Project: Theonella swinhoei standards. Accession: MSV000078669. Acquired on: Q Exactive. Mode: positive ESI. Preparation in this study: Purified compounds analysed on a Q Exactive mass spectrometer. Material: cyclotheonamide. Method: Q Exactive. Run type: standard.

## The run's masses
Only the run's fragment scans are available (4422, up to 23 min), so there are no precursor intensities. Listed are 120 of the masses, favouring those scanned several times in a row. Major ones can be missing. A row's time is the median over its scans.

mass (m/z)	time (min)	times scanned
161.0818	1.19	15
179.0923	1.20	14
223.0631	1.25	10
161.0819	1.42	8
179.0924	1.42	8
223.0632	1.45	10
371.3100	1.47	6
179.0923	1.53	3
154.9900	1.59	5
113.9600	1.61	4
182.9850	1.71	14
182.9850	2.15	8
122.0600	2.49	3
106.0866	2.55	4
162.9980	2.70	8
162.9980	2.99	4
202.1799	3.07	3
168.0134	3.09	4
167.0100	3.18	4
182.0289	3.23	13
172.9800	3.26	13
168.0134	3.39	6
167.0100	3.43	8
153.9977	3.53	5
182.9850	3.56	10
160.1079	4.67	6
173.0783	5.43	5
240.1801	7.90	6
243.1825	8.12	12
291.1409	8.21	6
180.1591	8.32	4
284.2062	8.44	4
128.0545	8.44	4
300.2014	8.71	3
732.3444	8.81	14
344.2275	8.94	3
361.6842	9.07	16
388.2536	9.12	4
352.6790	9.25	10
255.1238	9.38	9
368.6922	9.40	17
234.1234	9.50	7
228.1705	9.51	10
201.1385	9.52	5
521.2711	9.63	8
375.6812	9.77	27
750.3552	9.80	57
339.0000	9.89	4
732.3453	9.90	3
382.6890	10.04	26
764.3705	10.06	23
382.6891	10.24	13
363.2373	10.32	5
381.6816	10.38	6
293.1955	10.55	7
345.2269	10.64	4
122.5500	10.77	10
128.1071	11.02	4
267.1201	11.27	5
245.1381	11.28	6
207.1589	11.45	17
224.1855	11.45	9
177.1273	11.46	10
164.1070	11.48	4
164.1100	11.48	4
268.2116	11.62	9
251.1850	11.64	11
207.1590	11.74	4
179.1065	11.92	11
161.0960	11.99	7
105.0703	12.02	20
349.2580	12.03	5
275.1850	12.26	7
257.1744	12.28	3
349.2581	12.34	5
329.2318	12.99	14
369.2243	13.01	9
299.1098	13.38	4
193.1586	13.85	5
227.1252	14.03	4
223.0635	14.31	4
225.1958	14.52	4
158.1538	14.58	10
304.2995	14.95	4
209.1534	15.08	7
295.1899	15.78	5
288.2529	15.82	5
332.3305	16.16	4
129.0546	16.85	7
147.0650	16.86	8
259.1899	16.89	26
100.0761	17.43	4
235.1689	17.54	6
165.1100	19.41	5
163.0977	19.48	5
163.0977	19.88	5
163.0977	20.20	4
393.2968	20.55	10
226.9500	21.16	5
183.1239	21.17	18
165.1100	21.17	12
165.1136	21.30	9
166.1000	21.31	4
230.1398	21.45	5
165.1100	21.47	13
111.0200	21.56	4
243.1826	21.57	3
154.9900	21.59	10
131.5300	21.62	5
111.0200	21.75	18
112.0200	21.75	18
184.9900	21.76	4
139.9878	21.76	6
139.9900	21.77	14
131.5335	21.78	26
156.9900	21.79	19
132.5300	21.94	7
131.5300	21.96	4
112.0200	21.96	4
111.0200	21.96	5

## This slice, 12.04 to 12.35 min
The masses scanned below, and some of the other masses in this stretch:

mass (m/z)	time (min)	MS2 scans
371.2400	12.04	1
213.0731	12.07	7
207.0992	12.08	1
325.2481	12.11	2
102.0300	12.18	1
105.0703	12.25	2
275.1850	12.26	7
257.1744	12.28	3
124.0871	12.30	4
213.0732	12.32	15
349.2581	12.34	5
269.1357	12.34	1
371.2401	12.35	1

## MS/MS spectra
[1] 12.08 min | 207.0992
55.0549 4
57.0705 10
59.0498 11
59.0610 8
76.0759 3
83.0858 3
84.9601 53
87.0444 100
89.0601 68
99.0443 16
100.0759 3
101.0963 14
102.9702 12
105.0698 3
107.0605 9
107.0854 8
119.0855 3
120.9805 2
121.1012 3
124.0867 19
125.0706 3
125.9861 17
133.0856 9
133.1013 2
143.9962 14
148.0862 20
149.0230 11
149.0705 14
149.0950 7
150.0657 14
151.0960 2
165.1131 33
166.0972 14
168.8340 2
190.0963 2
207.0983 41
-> Fragments with one fitting formula: 166.0972 C8H12N3O+, 124.0867 C6H10N3+, 107.0854 C8H11+, 101.0963 C6H13O+, 99.0443 C5H7O2+, 89.0601 C4H9O2+, 87.0444 C4H7O2+, 59.0610 C2H7N2+, 59.0498 C3H7O+, 57.0705 C4H9+.

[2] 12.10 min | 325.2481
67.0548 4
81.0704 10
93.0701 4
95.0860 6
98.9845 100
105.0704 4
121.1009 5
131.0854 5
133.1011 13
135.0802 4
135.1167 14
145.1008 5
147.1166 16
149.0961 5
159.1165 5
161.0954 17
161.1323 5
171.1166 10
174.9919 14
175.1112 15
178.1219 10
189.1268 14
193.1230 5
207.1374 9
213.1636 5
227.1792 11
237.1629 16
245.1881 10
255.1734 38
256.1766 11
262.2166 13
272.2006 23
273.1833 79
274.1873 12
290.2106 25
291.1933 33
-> Tentative composition C18H33N2O3+. The call may need more than this one scan. Much of the strong signal is not assigned to this ion.

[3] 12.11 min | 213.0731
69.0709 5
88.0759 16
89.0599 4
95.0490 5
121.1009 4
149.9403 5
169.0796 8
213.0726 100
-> Fragments with one fitting formula: 89.0599 C4H9O2+.

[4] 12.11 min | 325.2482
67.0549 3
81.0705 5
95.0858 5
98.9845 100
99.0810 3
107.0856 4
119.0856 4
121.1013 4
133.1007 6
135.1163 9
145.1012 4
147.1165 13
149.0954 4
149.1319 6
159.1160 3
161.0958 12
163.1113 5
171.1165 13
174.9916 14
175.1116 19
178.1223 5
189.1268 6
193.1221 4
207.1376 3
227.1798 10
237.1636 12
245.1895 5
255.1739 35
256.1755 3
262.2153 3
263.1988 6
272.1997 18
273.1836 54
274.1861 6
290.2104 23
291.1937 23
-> Tentative composition C18H33N2O3+. The call may need more than this one scan. Much of the strong signal is not assigned to this ion.

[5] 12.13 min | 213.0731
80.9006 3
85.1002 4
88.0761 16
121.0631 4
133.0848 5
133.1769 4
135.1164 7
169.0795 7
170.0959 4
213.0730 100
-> No annotation.

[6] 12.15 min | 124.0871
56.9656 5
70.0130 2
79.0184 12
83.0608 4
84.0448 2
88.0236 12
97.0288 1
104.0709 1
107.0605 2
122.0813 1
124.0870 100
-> Ion formula C6H10N3+; adduct and structure open. Possibly formed in the source.

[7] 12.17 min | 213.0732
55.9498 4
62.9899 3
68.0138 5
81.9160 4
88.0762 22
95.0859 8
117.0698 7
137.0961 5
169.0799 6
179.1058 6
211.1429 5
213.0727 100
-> Unassigned.

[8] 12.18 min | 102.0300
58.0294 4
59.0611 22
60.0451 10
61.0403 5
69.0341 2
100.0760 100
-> No annotation.

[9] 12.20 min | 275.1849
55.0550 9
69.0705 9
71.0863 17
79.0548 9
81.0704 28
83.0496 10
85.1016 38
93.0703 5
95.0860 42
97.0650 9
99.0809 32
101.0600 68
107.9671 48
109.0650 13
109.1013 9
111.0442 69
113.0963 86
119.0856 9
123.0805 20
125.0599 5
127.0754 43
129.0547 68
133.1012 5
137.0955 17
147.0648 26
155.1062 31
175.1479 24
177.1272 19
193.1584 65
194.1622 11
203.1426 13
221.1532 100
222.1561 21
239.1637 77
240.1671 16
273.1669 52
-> C14H27O5+; most likely C14H26O5 as [M+H]+. No structure assigned. (p = 0.97).
Annotated peaks:
- m/z 55.0550 C4H7+
- m/z 69.0705 C5H9+
- m/z 71.0863 C5H11+
- m/z 79.0548 C6H7+
- m/z 81.0704 C6H9+ (C8H18O5 lost)
- m/z 83.0496 C5H7O+ (C9H20O4 lost)
- m/z 85.1016 C6H13+ (C8H14O5 lost)
- m/z 93.0703 C7H9+
- m/z 95.0860 C7H11+ (C7H16O5 lost)
- m/z 97.0650 C6H9O+ (C8H18O4 lost)
- m/z 99.0809 C6H11O+ (C8H16O4 lost)
- m/z 101.0600 C5H9O2+ (C9H18O3 lost)
- m/z 109.0650 C7H9O+
- m/z 109.1013 C8H13+ (C6H14O5 lost)
- m/z 111.0442 C6H7O2+
- m/z 113.0963 C7H13O+ (C7H14O4 lost)
- m/z 119.0856 C9H11+
- m/z 123.0805 C8H11O+
- m/z 125.0599 C7H9O2+
- m/z 127.0754 C7H11O2+ (C7H16O3 lost)
- m/z 129.0547 C6H9O3+ (C8H18O2 lost)
- m/z 133.1012 C10H13+
- m/z 137.0955 C9H13O+
- m/z 147.0648 C6H11O4+ (C8H16O lost)
- m/z 155.1062 C9H15O2+ (C5H12O3 lost)
- m/z 175.1479 C13H19+
- m/z 177.1272 C12H17O+
- m/z 193.1584 C13H21O+
- m/z 203.1426 C14H19O+
- m/z 221.1532 C14H21O2+ (3 H2O lost)
- m/z 239.1637 C14H23O3+ (2 H2O lost)

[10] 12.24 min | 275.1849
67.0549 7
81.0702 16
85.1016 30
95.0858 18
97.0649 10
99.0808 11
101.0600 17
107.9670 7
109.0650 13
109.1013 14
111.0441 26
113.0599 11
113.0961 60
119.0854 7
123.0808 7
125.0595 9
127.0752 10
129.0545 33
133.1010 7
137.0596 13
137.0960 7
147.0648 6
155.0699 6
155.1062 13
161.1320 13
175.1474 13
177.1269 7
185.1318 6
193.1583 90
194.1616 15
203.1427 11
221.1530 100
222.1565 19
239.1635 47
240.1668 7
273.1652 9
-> C14H27O5+; most likely C14H26O5 as [M+H]+. No structure assigned. (p = 0.98).
Annotated peaks:
- m/z 67.0549 C5H7+
- m/z 81.0702 C6H9+ (C8H18O5 lost)
- m/z 85.1016 C6H13+ (C8H14O5 lost)
- m/z 95.0858 C7H11+ (C7H16O5 lost)
- m/z 97.0649 C6H9O+ (C8H18O4 lost)
- m/z 99.0808 C6H11O+ (C8H16O4 lost)
- m/z 101.0600 C5H9O2+ (C9H18O3 lost)
- m/z 109.0650 C7H9O+
- m/z 109.1013 C8H13+ (C6H14O5 lost)
- m/z 111.0441 C6H7O2+
- m/z 113.0599 C6H9O2+ (C8H18O3 lost)
- m/z 113.0961 C7H13O+ (C7H14O4 lost)
- m/z 119.0854 C9H11+
- m/z 123.0808 C8H11O+
- m/z 125.0595 C7H9O2+
- m/z 127.0752 C7H11O2+ (C7H16O3 lost)
- m/z 129.0545 C6H9O3+ (C8H18O2 lost)
- m/z 133.1010 C10H13+
- m/z 137.0596 C8H9O2+
- m/z 137.0960 C9H13O+
- m/z 147.0648 C6H11O4+ (C8H16O lost)
- m/z 155.1062 C9H15O2+ (C5H12O3 lost)
- m/z 161.1320 C12H17+
- m/z 177.1269 C12H17O+
- m/z 193.1583 C13H21O+
- m/z 203.1427 C14H19O+

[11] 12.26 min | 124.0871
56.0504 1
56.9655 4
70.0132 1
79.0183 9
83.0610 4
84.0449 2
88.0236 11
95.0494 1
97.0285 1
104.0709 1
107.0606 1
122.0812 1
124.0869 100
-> Tentative composition C6H10N3+. The call may need more than this one scan.

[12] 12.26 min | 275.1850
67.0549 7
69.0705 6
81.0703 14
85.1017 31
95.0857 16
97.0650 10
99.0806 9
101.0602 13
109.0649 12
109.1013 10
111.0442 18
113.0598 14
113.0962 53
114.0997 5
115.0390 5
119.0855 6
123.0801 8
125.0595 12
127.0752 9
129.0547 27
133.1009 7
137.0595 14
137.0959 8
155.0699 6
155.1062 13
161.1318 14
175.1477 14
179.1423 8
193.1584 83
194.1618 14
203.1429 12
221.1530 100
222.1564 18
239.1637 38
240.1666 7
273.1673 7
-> C14H27O5+; most likely C14H26O5 as [M+H]+. No structure assigned. (p = 0.97).
Annotated peaks:
- m/z 67.0549 C5H7+
- m/z 69.0705 C5H9+
- m/z 81.0703 C6H9+ (C8H18O5 lost)
- m/z 85.1017 C6H13+ (C8H14O5 lost)
- m/z 95.0857 C7H11+ (C7H16O5 lost)
- m/z 97.0650 C6H9O+ (C8H18O4 lost)
- m/z 99.0806 C6H11O+ (C8H16O4 lost)
- m/z 101.0602 C5H9O2+ (C9H18O3 lost)
- m/z 109.0649 C7H9O+
- m/z 109.1013 C8H13+ (C6H14O5 lost)
- m/z 111.0442 C6H7O2+
- m/z 113.0598 C6H9O2+ (C8H18O3 lost)
- m/z 113.0962 C7H13O+ (C7H14O4 lost)
- m/z 115.0390 C5H7O3+ (C9H20O2 lost)
- m/z 119.0855 C9H11+
- m/z 123.0801 C8H11O+
- m/z 125.0595 C7H9O2+
- m/z 127.0752 C7H11O2+ (C7H16O3 lost)
- m/z 129.0547 C6H9O3+ (C8H18O2 lost)
- m/z 133.1009 C10H13+
- m/z 137.0595 C8H9O2+
- m/z 137.0959 C9H13O+
- m/z 155.1062 C9H15O2+ (C5H12O3 lost)
- m/z 175.1477 C13H19+
- m/z 193.1584 C13H21O+
- m/z 203.1429 C14H19O+
- m/z 239.1637 C14H23O3+ (2 H2O lost)

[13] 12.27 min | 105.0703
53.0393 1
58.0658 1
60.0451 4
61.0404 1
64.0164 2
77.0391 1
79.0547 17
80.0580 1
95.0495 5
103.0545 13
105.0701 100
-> Tentative composition C8H9+.

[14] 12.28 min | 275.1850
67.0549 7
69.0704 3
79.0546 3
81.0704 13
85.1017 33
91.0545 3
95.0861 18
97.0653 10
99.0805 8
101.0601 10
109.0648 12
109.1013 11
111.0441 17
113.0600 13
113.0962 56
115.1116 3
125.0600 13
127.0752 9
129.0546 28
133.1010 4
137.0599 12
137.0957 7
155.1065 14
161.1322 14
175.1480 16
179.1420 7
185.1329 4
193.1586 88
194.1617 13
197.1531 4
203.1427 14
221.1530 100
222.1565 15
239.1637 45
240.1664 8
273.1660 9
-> C14H27O5+; most likely C14H26O5 as [M+H]+. No structure assigned. (p = 0.98).
Annotated peaks:
- m/z 67.0549 C5H7+
- m/z 81.0704 C6H9+ (C8H18O5 lost)
- m/z 85.1017 C6H13+ (C8H14O5 lost)
- m/z 95.0861 C7H11+ (C7H16O5 lost)
- m/z 97.0653 C6H9O+ (C8H18O4 lost)
- m/z 99.0805 C6H11O+ (C8H16O4 lost)
- m/z 101.0601 C5H9O2+ (C9H18O3 lost)
- m/z 109.0648 C7H9O+
- m/z 109.1013 C8H13+ (C6H14O5 lost)
- m/z 111.0441 C6H7O2+
- m/z 113.0600 C6H9O2+ (C8H18O3 lost)
- m/z 113.0962 C7H13O+ (C7H14O4 lost)
- m/z 125.0600 C7H9O2+
- m/z 127.0752 C7H11O2+ (C7H16O3 lost)
- m/z 129.0546 C6H9O3+ (C8H18O2 lost)
- m/z 137.0599 C8H9O2+
- m/z 137.0957 C9H13O+
- m/z 155.1065 C9H15O2+ (C5H12O3 lost)
- m/z 161.1322 C12H17+
- m/z 175.1480 C13H19+
- m/z 193.1586 C13H21O+
- m/z 203.1427 C14H19O+
- m/z 239.1637 C14H23O3+ (2 H2O lost)

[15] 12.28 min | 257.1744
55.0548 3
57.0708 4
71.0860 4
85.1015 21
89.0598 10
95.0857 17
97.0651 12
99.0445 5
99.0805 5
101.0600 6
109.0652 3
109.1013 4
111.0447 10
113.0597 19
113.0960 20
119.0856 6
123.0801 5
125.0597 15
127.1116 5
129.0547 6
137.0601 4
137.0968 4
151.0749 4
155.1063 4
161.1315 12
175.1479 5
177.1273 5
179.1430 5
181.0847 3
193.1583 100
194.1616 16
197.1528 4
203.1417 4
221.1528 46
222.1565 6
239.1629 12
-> Appears at about the same time as scan 9, and the two masses fit one molecule, C14H26O5, as [M+H]+ there and [M+H-H2O]+ here. That would make the ion C14H25O4+.
Annotated peaks:
- m/z 57.0708 C4H9+
- m/z 71.0860 C5H11+ (C9H14O4 lost)
- m/z 85.1015 C6H13+ (C8H12O4 lost)
- m/z 95.0857 C7H11+ (C7H14O4 lost)
- m/z 97.0651 C6H9O+ (C8H16O3 lost)
- m/z 99.0445 C5H7O2+ (C9H18O2 lost)
- m/z 99.0805 C6H11O+ (C8H14O3 lost)
- m/z 101.0600 C5H9O2+ (C9H16O2 lost)
- m/z 109.1013 C8H13+ (C6H12O4 lost)
- m/z 111.0447 C6H7O2+ (C8H18O2 lost)
- m/z 113.0597 C6H9O2+ (C8H16O2 lost)
- m/z 113.0960 C7H13O+ (C7H12O3 lost)
- m/z 119.0856 C9H11+
- m/z 123.0801 C8H11O+ (C6H14O3 lost)
- m/z 125.0597 C7H9O2+ (C7H16O2 lost)
- m/z 127.1116 C8H15O+ (C6H10O3 lost)
- m/z 129.0547 C6H9O3+ (C8H16O lost)
- m/z 175.1479 C13H19+
- m/z 177.1273 C12H17O+
- m/z 179.1430 C12H19O+ (C2H6O3 lost)
- m/z 193.1583 C13H21O+ (CH2O2 + H2O lost)

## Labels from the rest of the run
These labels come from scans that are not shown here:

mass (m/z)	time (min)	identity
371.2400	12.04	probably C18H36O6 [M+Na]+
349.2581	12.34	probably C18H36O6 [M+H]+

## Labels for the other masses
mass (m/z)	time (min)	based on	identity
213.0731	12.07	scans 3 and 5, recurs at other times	unlabelled (perhaps background, or a peak's tail)
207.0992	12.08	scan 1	unlabelled
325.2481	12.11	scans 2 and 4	tentatively C18H33N2O3+ (the spectrum may be mixed)
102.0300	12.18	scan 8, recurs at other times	unlabelled (perhaps background, or a peak's tail)
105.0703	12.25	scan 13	tentatively C8H9+
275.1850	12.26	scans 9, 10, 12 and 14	probably C14H26O5 [M+H]+
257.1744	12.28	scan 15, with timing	probably [M+H-H2O]+ of the molecule that gives 275.1850 (C14H26O5)
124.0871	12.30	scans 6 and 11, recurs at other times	probably C6H10N3+ (perhaps background, or a peak's tail)
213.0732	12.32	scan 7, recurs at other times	unlabelled (perhaps background, or a peak's tail)
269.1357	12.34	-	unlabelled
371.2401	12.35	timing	probably [M+Na]+ of the molecule that gives 349.2581 (C18H36O6)

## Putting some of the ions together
- At 12.26 min, 2 masses probably come from one molecule, C14H26O5: 275.1850 [M+H]+ and 257.1744 [M+H-H2O]+.
- At 12.34 min, 2 masses probably come from one molecule, C18H36O6: 349.2581 [M+H]+ and 371.2401 [M+Na]+.